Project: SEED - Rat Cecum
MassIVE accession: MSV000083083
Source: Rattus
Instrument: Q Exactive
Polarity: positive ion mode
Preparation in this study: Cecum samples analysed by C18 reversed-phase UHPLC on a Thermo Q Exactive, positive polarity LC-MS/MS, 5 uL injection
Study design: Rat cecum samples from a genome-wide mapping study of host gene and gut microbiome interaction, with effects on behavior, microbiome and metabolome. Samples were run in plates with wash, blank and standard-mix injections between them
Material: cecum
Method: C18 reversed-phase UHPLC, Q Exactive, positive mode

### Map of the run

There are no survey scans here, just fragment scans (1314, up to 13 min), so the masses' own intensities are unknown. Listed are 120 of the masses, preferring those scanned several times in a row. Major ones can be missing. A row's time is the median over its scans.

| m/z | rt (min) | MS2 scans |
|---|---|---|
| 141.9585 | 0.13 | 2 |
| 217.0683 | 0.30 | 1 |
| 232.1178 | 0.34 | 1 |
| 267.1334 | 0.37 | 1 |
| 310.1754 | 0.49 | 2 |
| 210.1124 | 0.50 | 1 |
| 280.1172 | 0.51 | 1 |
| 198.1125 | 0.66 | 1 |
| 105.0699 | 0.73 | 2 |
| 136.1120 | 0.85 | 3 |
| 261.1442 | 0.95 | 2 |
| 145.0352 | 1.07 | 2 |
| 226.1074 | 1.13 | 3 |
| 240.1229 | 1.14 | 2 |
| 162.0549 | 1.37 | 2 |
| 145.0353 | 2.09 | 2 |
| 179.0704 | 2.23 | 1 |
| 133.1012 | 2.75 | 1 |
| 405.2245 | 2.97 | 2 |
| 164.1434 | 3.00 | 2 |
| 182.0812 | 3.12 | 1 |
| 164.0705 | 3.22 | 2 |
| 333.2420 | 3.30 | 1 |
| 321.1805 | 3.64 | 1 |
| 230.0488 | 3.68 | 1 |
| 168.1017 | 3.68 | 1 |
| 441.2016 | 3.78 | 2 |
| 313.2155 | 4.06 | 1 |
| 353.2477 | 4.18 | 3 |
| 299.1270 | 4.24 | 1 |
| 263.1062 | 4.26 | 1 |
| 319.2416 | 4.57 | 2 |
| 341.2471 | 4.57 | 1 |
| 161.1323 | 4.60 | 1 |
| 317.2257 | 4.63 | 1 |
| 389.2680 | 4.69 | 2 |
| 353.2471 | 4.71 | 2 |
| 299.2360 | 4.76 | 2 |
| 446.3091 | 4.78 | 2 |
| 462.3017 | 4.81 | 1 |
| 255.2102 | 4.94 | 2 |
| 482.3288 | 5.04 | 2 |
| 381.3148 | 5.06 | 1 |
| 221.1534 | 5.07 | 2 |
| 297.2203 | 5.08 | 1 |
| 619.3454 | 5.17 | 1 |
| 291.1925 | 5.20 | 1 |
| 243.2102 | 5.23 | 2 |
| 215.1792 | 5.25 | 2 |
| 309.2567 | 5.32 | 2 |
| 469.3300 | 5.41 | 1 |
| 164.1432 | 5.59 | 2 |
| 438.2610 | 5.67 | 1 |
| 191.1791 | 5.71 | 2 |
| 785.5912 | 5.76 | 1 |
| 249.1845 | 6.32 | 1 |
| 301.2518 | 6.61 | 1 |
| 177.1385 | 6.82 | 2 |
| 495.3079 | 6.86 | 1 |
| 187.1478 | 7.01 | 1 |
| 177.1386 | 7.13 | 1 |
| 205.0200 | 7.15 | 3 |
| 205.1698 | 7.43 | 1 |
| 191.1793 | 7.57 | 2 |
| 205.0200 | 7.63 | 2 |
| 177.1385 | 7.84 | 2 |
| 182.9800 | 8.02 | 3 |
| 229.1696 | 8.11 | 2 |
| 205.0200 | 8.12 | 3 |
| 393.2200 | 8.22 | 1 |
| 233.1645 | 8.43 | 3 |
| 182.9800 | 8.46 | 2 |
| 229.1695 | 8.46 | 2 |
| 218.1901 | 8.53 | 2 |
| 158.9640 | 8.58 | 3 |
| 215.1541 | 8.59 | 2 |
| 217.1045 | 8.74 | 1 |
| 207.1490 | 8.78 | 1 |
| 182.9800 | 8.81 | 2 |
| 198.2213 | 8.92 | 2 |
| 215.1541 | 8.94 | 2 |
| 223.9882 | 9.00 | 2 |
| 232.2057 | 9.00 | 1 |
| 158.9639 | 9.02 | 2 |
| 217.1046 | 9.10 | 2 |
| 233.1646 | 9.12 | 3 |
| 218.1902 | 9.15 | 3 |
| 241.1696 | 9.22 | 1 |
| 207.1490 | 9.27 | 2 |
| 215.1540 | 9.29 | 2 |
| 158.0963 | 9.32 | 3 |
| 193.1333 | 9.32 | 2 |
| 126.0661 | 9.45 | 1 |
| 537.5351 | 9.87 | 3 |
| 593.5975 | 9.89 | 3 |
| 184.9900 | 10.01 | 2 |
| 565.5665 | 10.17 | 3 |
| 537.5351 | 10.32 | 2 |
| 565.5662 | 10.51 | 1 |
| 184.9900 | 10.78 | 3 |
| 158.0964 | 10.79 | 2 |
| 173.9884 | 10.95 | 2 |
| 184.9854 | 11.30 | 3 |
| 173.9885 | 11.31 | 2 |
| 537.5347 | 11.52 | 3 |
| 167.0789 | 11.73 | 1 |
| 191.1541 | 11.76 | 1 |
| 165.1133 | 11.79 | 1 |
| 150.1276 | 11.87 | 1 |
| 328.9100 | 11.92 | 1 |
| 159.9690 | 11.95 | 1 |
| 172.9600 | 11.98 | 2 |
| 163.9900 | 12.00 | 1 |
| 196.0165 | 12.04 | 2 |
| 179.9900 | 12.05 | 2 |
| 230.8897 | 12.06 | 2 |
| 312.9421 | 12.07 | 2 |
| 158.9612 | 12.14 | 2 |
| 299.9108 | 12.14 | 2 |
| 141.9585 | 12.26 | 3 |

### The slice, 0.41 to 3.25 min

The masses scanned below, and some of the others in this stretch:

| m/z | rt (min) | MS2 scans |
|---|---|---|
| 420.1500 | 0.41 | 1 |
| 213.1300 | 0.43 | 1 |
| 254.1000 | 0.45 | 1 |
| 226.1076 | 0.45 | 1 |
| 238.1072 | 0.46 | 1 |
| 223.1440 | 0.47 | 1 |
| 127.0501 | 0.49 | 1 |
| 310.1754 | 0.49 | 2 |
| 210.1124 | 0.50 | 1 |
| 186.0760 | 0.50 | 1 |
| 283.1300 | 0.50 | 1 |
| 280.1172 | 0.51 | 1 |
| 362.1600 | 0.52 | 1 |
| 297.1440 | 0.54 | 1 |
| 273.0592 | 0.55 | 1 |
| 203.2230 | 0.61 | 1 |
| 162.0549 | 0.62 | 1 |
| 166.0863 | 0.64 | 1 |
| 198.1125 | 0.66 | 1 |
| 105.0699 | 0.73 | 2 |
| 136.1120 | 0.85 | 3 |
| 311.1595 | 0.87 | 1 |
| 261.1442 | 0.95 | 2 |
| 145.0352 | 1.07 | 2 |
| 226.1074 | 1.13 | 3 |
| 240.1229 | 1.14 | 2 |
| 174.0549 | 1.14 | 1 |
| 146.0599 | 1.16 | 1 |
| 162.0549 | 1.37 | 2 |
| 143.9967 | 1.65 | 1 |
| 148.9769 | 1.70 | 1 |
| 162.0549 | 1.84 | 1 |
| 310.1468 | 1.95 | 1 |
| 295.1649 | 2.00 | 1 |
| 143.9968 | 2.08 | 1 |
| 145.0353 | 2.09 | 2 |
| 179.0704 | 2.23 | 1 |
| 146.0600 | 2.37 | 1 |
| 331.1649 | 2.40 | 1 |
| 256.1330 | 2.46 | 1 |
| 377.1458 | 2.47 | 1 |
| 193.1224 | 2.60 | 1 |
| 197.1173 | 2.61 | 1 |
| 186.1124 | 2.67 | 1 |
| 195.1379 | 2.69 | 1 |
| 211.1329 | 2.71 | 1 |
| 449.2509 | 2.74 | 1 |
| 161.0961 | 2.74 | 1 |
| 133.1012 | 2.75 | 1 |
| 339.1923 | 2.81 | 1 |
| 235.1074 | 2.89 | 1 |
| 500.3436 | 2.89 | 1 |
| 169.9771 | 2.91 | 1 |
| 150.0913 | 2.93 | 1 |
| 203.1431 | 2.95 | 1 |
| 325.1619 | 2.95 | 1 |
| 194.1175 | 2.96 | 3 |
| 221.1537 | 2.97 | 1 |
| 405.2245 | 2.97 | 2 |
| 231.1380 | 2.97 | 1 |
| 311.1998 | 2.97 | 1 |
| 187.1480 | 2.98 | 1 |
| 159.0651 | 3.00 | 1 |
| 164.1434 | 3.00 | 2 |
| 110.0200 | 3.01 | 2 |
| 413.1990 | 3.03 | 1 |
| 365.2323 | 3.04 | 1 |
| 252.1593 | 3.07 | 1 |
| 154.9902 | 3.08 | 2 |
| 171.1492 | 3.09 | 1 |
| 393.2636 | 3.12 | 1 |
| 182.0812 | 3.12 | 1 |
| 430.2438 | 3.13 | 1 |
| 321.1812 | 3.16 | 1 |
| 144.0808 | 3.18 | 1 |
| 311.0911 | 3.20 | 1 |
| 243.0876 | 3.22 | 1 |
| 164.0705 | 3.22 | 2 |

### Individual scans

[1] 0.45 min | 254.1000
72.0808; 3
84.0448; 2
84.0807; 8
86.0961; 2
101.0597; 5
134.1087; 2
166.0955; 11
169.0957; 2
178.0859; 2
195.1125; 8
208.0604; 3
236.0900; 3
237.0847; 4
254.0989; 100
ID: Ion formula C10H17NNaO5+; adduct and structure open. Likely class: Carboxylic acids and derivatives. Another ion of the same compound would help confirm this.
Fragment ions:
  72.0808: C4H10N+
  84.0448: C4H6NO+
  84.0807: C5H10N+
  86.0961: C5H12N+
  101.0597: C5H9O2+
  134.1087: C10H14+•
  178.0859: C10H12NO2+
  236.0900: C10H15NNaO4+ (H2O lost)
  254.0989: C10H17NNaO5+ precursor

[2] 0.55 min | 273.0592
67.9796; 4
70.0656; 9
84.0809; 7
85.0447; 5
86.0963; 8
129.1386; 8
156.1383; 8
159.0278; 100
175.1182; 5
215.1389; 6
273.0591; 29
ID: Ion formula C10H10N4NaO4+; adduct and structure open. Another ion of the same compound would help confirm this.
Fragment ions:
  70.0656: C4H8N+
  159.0278: C5H4N4NaO+
  273.0591: C10H10N4NaO4+ precursor

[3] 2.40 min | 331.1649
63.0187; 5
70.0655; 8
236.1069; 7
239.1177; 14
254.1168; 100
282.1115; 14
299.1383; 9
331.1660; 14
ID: Ion formula probably C18H23N2O4+.
Fragment ions:
  70.0655: C4H8N+
  236.1069: C16H14NO+
  239.1177: C15H15N2O+ (C3H8O3 lost)
  254.1168: C16H16NO2+ (C2H7NO2 lost)
  282.1115: C17H16NO3+
  299.1383: C17H19N2O3+ (CH4O lost)
  331.1660: C18H23N2O4+ precursor

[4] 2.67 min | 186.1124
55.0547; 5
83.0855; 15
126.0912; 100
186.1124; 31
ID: Ion formula C9H16NO3+; adduct and structure open.
Fragment ions:
  55.0547: C4H7+
  83.0855: C6H11+
  126.0912: C7H12NO+ (C2H4O2 lost)
  186.1124: C9H16NO3+ precursor

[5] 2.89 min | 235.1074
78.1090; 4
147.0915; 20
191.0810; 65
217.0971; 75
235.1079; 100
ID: Ion C12H15N2O3+, likely [M+H]+ of C12H14N2O3; structure open.
Chance of each structure for C12H14N2O3 [M+H]+:
  4-(2-hydroxyethyl)-6,7-dimethyl-1H-quinoxaline-2,3-dione, Cc1cc2[nH]c(=O)c(=O)n(CCO)c2cc1C: 0.12
  something else: 0.88
Fragment ions:
  147.0915: C9H11N2+ (C3H4O3 lost)
  191.0810: C10H11N2O2+ (C2H4O lost)
  217.0971: C12H13N2O2+ (H2O lost)
  235.1079: C12H15N2O3+ precursor

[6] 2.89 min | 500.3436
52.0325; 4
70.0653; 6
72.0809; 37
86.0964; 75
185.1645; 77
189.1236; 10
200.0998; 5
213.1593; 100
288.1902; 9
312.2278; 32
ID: Ion C24H46N5O6+, likely [M+H]+ of C24H45N5O6; structure open.
Chance of each structure for C24H45N5O6 [M+H]+:
  CC(C)CC(N)C(=O)NC(C(=O)NC(C(=O)NC(CC(C)C)C(=O)NCC(=O)O)C(C)C)C(C)C (in silico): 0.06
  CCC(C)C(NC(=O)C(N)C(C)C)C(=O)NC(C(=O)NC(C(=O)NCC(=O)O)C(C)CC)C(C)C: 0.04
  something else: 0.90
Fragment ions:
  70.0653: C4H8N+
  72.0809: C4H10N+
  86.0964: C5H12N+
  185.1645: C10H21N2O+
  189.1236: C8H17N2O3+
  213.1593: C11H21N2O2+
  312.2278: C16H30N3O3+

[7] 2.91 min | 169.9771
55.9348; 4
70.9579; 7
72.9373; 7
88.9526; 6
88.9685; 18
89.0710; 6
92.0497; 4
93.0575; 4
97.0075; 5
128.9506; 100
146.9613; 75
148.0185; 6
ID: Likely inorganic or metal-containing ion.

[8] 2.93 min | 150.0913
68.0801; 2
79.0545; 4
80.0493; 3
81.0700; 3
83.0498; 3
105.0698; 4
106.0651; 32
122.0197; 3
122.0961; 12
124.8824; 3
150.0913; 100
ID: Ion formula C9H12NO+; adduct and structure open.
Chance of each structure for C9H13NO2 [M+H-H2O]+:
  5-pyrrol-1-ylpentanoic acid, O=C(O)CCCCn1cccc1: 0.16
  something else: 0.84
Fragment ions:
  79.0545: C6H7+ (C3H5NO lost)
  80.0493: C5H6N+ (C4H6O lost)
  81.0700: C6H9+ (C3H3NO lost)
  83.0498: C5H7O+ (C4H5N lost)
  105.0698: C8H9+ (CH3NO lost)
  106.0651: C7H8N+ (C2H4O lost)
  122.0961: C8H12N+ (CO lost)
  150.0913: C9H12NO+ precursor

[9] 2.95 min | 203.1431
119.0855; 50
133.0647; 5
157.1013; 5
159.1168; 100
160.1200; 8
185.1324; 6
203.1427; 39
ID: Ion formula C14H19O+; adduct and structure open. Possibly formed in the source.
Fragment ions:
  119.0855: C9H11+ (C5H8O lost)
  133.0647: C9H9O+ (C5H10 lost)
  157.1013: C12H13+ (C2H6O lost)
  159.1168: C12H15+ (C2H4O lost)
  185.1324: C14H17+ (H2O lost)
  203.1427: C14H19O+ precursor

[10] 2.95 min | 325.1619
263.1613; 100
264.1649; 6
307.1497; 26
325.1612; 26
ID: Ion formula C15H26NaO6+; adduct and structure open. This scan alone may not settle the call.
Fragment ions:
  263.1613: C14H24NaO3+ (CH2O3 lost)
  325.1612: C15H26NaO6+ precursor

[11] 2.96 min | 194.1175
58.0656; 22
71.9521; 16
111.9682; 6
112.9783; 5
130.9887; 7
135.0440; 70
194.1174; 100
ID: Ion C11H16NO2+, likely [M]+ of C11H16NO2; structure open.
Chance of each structure for C11H16NO2 [M]+:
  (4-carboxyphenyl)methyl-trimethylazanium, C[N+](C)(C)Cc1ccc(C(=O)O)cc1: 0.48
  (3-carboxyphenyl)methyl-trimethylazanium, C[N+](C)(C)Cc1cccc(C(=O)O)c1: 0.03
  something else: 0.49
Fragment ions:
  58.0656: C3H8N+
  135.0440: C8H7O2+ (C3H9N lost)
  194.1174: C11H16NO2+ precursor

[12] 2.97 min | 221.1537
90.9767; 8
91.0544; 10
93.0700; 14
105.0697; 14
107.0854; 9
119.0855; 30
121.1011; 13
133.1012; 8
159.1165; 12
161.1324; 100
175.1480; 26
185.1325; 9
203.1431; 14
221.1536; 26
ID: Ion C14H21O2+, likely [M+H]+ of C14H20O2; structure open.
Fragment ions:
  91.0544: C7H7+
  93.0700: C7H9+
  105.0697: C8H9+
  107.0854: C8H11+
  119.0855: C9H11+
  121.1011: C9H13+
  133.1012: C10H13+ (C4H8O2 lost)
  159.1165: C12H15+ (C2H6O2 lost)
  161.1324: C12H17+ (C2H4O2 lost)
  175.1480: C13H19+ (CH2O2 lost)
  185.1325: C14H17+ (2 H2O lost)
  203.1431: C14H19O+ (H2O lost)
  221.1536: C14H21O2+ precursor

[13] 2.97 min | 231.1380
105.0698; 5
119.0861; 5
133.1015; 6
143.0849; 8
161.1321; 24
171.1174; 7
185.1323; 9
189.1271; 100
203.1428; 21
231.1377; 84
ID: Ion formula C15H19O2+; adduct and structure open.
Fragment ions:
  105.0698: C8H9+
  119.0861: C9H11+
  133.1015: C10H13+ (C5H6O2 lost)
  143.0849: C11H11+ (C4H8O2 lost)
  161.1321: C12H17+ (C3H2O2 lost)
  171.1174: C13H15+ (C2H4O2 lost)
  185.1323: C14H17+ (CH2O2 lost)
  189.1271: C13H17O+ (C2H2O lost)
  203.1428: C14H19O+ (CO lost)
  231.1377: C15H19O2+ precursor

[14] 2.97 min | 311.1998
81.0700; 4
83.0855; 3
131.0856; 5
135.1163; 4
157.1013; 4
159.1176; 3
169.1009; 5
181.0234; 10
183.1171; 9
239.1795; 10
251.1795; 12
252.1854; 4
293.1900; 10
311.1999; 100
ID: Ion formula C21H27O2+; adduct and structure open.
Fragment ions:
  81.0700: C6H9+
  83.0855: C6H11+
  131.0856: C10H11+
  135.1163: C10H15+
  157.1013: C12H13+
  159.1176: C12H15+
  169.1009: C13H13+
  183.1171: C14H15+
  239.1795: C18H23+ (C3H4O2 lost)
  251.1795: C19H23+ (C2H4O2 lost)
  293.1900: C21H25O+ (H2O lost)
  311.1999: C21H27O2+ precursor

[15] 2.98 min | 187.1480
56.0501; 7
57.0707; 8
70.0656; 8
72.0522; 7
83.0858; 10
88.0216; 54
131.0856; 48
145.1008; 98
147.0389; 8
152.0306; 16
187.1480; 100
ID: Ion formula C14H19+; adduct and structure open. This scan alone may not settle the call.
Fragment ions:
  57.0707: C4H9+
  83.0858: C6H11+
  131.0856: C10H11+ (C4H8 lost)
  145.1008: C11H13+ (C3H6 lost)
  187.1480: C14H19+ precursor

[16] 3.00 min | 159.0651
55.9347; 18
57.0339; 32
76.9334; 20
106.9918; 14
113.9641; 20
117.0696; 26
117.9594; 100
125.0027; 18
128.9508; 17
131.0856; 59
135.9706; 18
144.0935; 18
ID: Ion formula probably C7H11O4+. This scan alone may not settle the call.

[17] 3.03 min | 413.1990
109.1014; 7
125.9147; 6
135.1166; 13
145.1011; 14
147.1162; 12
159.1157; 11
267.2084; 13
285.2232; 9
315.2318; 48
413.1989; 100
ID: Small ions: 147.1162 C11H15+, 145.1011 C11H13+, 135.1166 C10H15+, 109.1014 C8H13+. Formula candidates: C21H33O6S+, score 0.24. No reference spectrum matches.

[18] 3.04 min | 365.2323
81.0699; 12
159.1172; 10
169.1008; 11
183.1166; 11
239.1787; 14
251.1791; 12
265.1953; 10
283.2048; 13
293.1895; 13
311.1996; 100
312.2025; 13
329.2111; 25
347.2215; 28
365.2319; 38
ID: Level 3: related to the [M+H]+ ion of a known compound, CC(CCC(=O)O)C1CCC2C3C(=O)C(O)C4CC(O)CCC4(C)C3CCC12C, with -C3H6 (-42.0470 Da). Likely C21H32O5, observed as [M+H]+. The link is tentative.
Fragment ions:
  81.0699: C6H9+
  159.1172: C12H15+
  169.1008: C13H13+
  183.1166: C14H15+
  239.1787: C18H23+
  251.1791: C19H23+
  265.1953: C20H25+
  293.1895: C21H25O+
  311.1996: C21H27O2+ (3 H2O lost)
  329.2111: C21H29O3+ (2 H2O lost)
  347.2215: C21H31O4+ (H2O lost)
  365.2319: C21H33O5+ precursor

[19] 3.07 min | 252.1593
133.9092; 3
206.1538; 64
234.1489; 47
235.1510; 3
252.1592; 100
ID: Ion C14H22NO3+, likely [M+H]+ of C14H21NO3; structure open.
Chance of each structure for C14H21NO3 [M+H]+:
  CC(C)CC(NCCc1ccc(O)cc1)C(=O)O: 0.10
  8-(5-hydroxy-6-methyl-2-pyridinyl)octanoic acid, Cc1nc(CCCCCCCC(=O)O)ccc1O: 0.06
  2-[(2-hydroxy-2-phenylethyl)amino]-4-methylpentanoic acid, CC(C)CC(NCC(O)c1ccccc1)C(=O)O: 0.05
  something else: 0.79
Fragment ions:
  206.1538: C13H20NO+ (CH2O2 lost)
  234.1489: C14H20NO2+ (H2O lost)
  252.1592: C14H22NO3+ precursor

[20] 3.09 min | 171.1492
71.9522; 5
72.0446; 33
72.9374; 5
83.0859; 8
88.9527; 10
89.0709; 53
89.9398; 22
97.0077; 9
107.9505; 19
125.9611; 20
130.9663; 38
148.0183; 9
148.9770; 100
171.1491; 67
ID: Ion formula probably C9H19N2O+. Some main peaks are unassigned, so the spectrum may be mixed.

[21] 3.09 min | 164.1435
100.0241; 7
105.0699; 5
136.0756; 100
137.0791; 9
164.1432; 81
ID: Ion formula C11H18N+; adduct and structure open.

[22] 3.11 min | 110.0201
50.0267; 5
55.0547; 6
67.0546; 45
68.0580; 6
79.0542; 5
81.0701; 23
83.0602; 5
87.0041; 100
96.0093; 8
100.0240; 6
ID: Likely inorganic or metal-containing ion. This scan alone may not settle the call.

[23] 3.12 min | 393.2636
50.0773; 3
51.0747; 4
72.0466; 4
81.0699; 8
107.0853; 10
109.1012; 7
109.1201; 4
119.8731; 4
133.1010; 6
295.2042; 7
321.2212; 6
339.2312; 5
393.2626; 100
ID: Ion formula probably C23H37O5+.
Chance of each structure for C23H36O5 [M+H]+:
  6alpha-malonyloxymanoyl oxide, C=CC1(C)CCC2C(C)(CC(OC(=O)CC(=O)O)C3C(C)(C)CCCC32C)O1: 0.13
  CCCC1(C(O)CC=CC2C(O)CC(=O)C2CC=CCCCC(=O)O)CCC1: 0.05
  CC12CCC(O)CC1CCC1C2CCC2(C)C1CCC21OCOC12COCO2: 0.03
  something else: 0.79
Fragment ions:
  81.0699: C6H9+
  107.0853: C8H11+
  109.1012: C8H13+
  133.1010: C10H13+
  321.2212: C23H29O+
  339.2312: C23H31O2+ (3 H2O lost)
  393.2626: C23H37O5+ precursor

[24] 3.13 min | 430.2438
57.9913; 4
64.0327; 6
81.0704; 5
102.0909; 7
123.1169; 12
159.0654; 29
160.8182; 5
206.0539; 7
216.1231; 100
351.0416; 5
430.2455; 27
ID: [M+H]+ of C21H35NO8, probably COC(=O)CCC(=O)OCCN1C(C)(C)CC(OC(=O)CCC(=O)OC)CC1(C)C.
Chance of each structure for C21H35NO8 [M+H]+:
  COC(=O)CCC(=O)OCCN1C(C)(C)CC(OC(=O)CCC(=O)OC)CC1(C)C: 0.75
  something else: 0.25
Fragment ions:
  81.0704: C6H9+
  102.0909: C5H12NO+
  123.1169: C9H15+
  159.0654: C7H11O4+
  216.1231: C10H18NO4+
  430.2455: C21H36NO8+ precursor

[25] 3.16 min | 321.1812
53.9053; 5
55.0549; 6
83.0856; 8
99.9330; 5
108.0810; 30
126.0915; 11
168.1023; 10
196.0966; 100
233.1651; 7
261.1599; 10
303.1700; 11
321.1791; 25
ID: Ion formula probably C17H25N2O4+.
Fragment ions:
  55.0549: C4H7+
  83.0856: C6H11+
  108.0810: C7H10N+
  126.0915: C7H12NO+
  168.1023: C9H14NO2+
  196.0966: C10H14NO3+
  233.1651: C14H21N2O+ (C3H4O3 lost)
  261.1599: C15H21N2O2+ (C2H4O2 lost)
  303.1700: C17H23N2O3+ (H2O lost)
  321.1791: C17H25N2O4+ precursor

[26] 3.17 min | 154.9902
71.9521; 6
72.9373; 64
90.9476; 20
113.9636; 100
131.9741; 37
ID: Likely inorganic or metal-containing ion.

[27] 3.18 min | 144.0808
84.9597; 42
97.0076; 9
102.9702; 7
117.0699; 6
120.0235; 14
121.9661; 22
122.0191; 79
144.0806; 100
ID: Ion formula C10H10N+; adduct and structure open. Another ion of the same compound would help confirm this. Some main peaks are unassigned, so the spectrum may be mixed.

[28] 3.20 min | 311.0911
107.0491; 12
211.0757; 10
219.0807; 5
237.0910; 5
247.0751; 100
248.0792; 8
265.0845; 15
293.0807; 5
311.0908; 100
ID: Ion C18H15O5+, likely [M+H]+ of C18H14O5; structure open.
Fragment ions:
  107.0491: C7H7O+
  211.0757: C14H11O2+
  219.0807: C16H11O+ (C2H4O4 lost)
  237.0910: C16H13O2+ (C2H2O3 lost)
  247.0751: C17H11O2+ (CH2O2 + H2O lost)
  293.0807: C18H13O4+ (H2O lost)
  311.0908: C18H15O5+ precursor

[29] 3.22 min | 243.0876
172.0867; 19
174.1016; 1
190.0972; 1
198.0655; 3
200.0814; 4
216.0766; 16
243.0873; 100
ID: [M+H]+ of lumichrome (C12H10N4O2); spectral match. Cc1cc2nc3nc(O)nc(O)c3nc2cc1C. Compound class: Pteridines and derivatives.
Fragment ions:
  172.0867: C10H10N3+ (C2HNO2 lost)
  198.0655: C11H8N3O+ (CH3NO lost)
  200.0814: C11H10N3O+ (HNCO lost)
  216.0766: C11H10N3O2+ (HCN lost)
  243.0873: C12H11N4O2+ precursor

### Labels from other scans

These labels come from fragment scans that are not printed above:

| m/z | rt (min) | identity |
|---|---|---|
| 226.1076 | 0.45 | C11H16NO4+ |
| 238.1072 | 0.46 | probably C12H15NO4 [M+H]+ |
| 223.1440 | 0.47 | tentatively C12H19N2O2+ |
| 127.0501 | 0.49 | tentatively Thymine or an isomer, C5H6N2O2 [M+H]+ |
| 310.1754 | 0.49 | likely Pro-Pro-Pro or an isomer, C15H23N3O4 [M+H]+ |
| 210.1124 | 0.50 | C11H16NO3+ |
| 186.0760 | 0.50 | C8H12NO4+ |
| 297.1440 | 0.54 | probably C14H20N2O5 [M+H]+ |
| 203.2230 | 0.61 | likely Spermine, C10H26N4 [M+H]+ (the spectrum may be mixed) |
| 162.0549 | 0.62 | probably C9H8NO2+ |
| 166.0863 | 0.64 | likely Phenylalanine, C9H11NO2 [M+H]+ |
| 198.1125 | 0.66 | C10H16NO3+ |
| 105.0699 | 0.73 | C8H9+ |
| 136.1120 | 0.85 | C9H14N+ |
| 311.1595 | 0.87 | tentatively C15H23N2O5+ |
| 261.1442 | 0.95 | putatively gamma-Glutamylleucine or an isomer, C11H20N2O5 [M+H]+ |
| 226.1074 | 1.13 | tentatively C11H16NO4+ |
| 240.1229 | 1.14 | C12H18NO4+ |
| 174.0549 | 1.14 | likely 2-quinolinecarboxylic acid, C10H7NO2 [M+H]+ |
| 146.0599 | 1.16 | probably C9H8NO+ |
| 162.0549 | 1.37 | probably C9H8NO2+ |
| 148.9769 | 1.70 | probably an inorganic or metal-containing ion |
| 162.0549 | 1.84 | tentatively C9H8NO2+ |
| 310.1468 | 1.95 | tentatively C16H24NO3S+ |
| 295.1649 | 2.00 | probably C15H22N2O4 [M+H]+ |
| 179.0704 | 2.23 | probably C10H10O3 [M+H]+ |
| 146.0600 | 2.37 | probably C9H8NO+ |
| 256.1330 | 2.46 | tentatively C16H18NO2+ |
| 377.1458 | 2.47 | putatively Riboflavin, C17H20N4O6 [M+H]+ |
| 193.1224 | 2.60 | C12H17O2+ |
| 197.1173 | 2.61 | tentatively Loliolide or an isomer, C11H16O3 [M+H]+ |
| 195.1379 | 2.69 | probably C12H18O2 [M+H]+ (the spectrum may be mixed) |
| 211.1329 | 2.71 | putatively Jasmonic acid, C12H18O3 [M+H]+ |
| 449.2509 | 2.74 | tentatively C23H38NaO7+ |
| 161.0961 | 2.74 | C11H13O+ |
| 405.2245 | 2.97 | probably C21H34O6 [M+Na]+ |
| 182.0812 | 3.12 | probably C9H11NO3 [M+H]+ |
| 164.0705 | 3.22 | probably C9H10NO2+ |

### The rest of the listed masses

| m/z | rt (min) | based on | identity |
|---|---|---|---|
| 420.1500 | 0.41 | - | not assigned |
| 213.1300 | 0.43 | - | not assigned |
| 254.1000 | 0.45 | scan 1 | probably C10H17NNaO5+ |
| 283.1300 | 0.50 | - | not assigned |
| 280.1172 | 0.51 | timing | probably [M+H-NH3]+ of the molecule that gives 297.1440 (C14H20N2O5) |
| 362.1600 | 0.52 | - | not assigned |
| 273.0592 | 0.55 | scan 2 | probably C10H10N4NaO4+ |
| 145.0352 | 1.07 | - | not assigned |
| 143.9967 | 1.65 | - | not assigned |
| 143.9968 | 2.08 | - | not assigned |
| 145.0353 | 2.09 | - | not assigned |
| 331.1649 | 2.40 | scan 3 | tentatively C18H23N2O4+ |
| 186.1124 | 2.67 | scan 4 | C9H16NO3+ |
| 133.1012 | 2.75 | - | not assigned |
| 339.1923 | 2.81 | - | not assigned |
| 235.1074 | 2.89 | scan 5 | probably C12H14N2O3 [M+H]+ |
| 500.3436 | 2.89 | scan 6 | probably C24H45N5O6 [M+H]+ |
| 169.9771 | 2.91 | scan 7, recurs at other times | probably an inorganic or metal-containing ion (perhaps background, or a peak's tail) |
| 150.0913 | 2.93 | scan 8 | C9H12NO+ |
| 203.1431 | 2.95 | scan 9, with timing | probably [M+H-H2O]+ of the molecule that gives 221.1537 (C14H20O2) |
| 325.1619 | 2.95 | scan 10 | probably C15H26NaO6+ |
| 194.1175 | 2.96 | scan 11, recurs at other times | probably C11H16NO2 [M]+ (perhaps background, or a peak's tail) |
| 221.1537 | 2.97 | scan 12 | probably C14H20O2 [M+H]+ |
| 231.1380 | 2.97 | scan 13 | C15H19O2+ |
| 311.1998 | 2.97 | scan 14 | C21H27O2+ |
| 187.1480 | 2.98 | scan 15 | probably C14H19+ |
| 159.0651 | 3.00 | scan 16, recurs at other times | tentatively C7H11O4+ (perhaps background, or a peak's tail) |
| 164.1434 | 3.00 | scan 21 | probably C11H18N+ |
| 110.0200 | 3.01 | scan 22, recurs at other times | probably an inorganic or metal-containing ion (perhaps background, or a peak's tail) |
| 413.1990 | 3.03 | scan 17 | not assigned |
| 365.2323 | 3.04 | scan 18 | probably C21H32O5 [M+H]+ |
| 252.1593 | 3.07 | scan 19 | probably C14H21NO3 [M+H]+ |
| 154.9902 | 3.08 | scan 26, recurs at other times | probably an inorganic or metal-containing ion (perhaps background, or a peak's tail) |
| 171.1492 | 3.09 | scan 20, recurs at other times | tentatively C9H19N2O+ (the spectrum may be mixed) (perhaps background, or a peak's tail) |
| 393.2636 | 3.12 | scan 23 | tentatively C23H37O5+ |
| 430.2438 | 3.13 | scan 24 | likely COC(=O)CCC(=O)OCCN1C(C)(C)CC(OC(=O)CCC(=O)OC)CC1(C)C, C21H35NO8 [M+H]+, usually a lab contaminant |
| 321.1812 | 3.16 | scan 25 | tentatively C17H25N2O4+ |
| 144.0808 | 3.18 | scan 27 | probably C10H10N+ (the spectrum may be mixed) |
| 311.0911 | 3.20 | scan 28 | probably C18H14O5 [M+H]+ |
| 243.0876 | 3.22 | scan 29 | putatively lumichrome, C12H10N4O2 [M+H]+ |

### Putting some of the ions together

- At 0.54 min, 2 masses probably come from one molecule, C14H20N2O5: 297.1440 [M+H]+ and 280.1172 [M+H-NH3]+.
- At 2.97 min, 2 masses probably come from one molecule, C14H20O2: 221.1537 [M+H]+ and 203.1431 [M+H-H2O]+.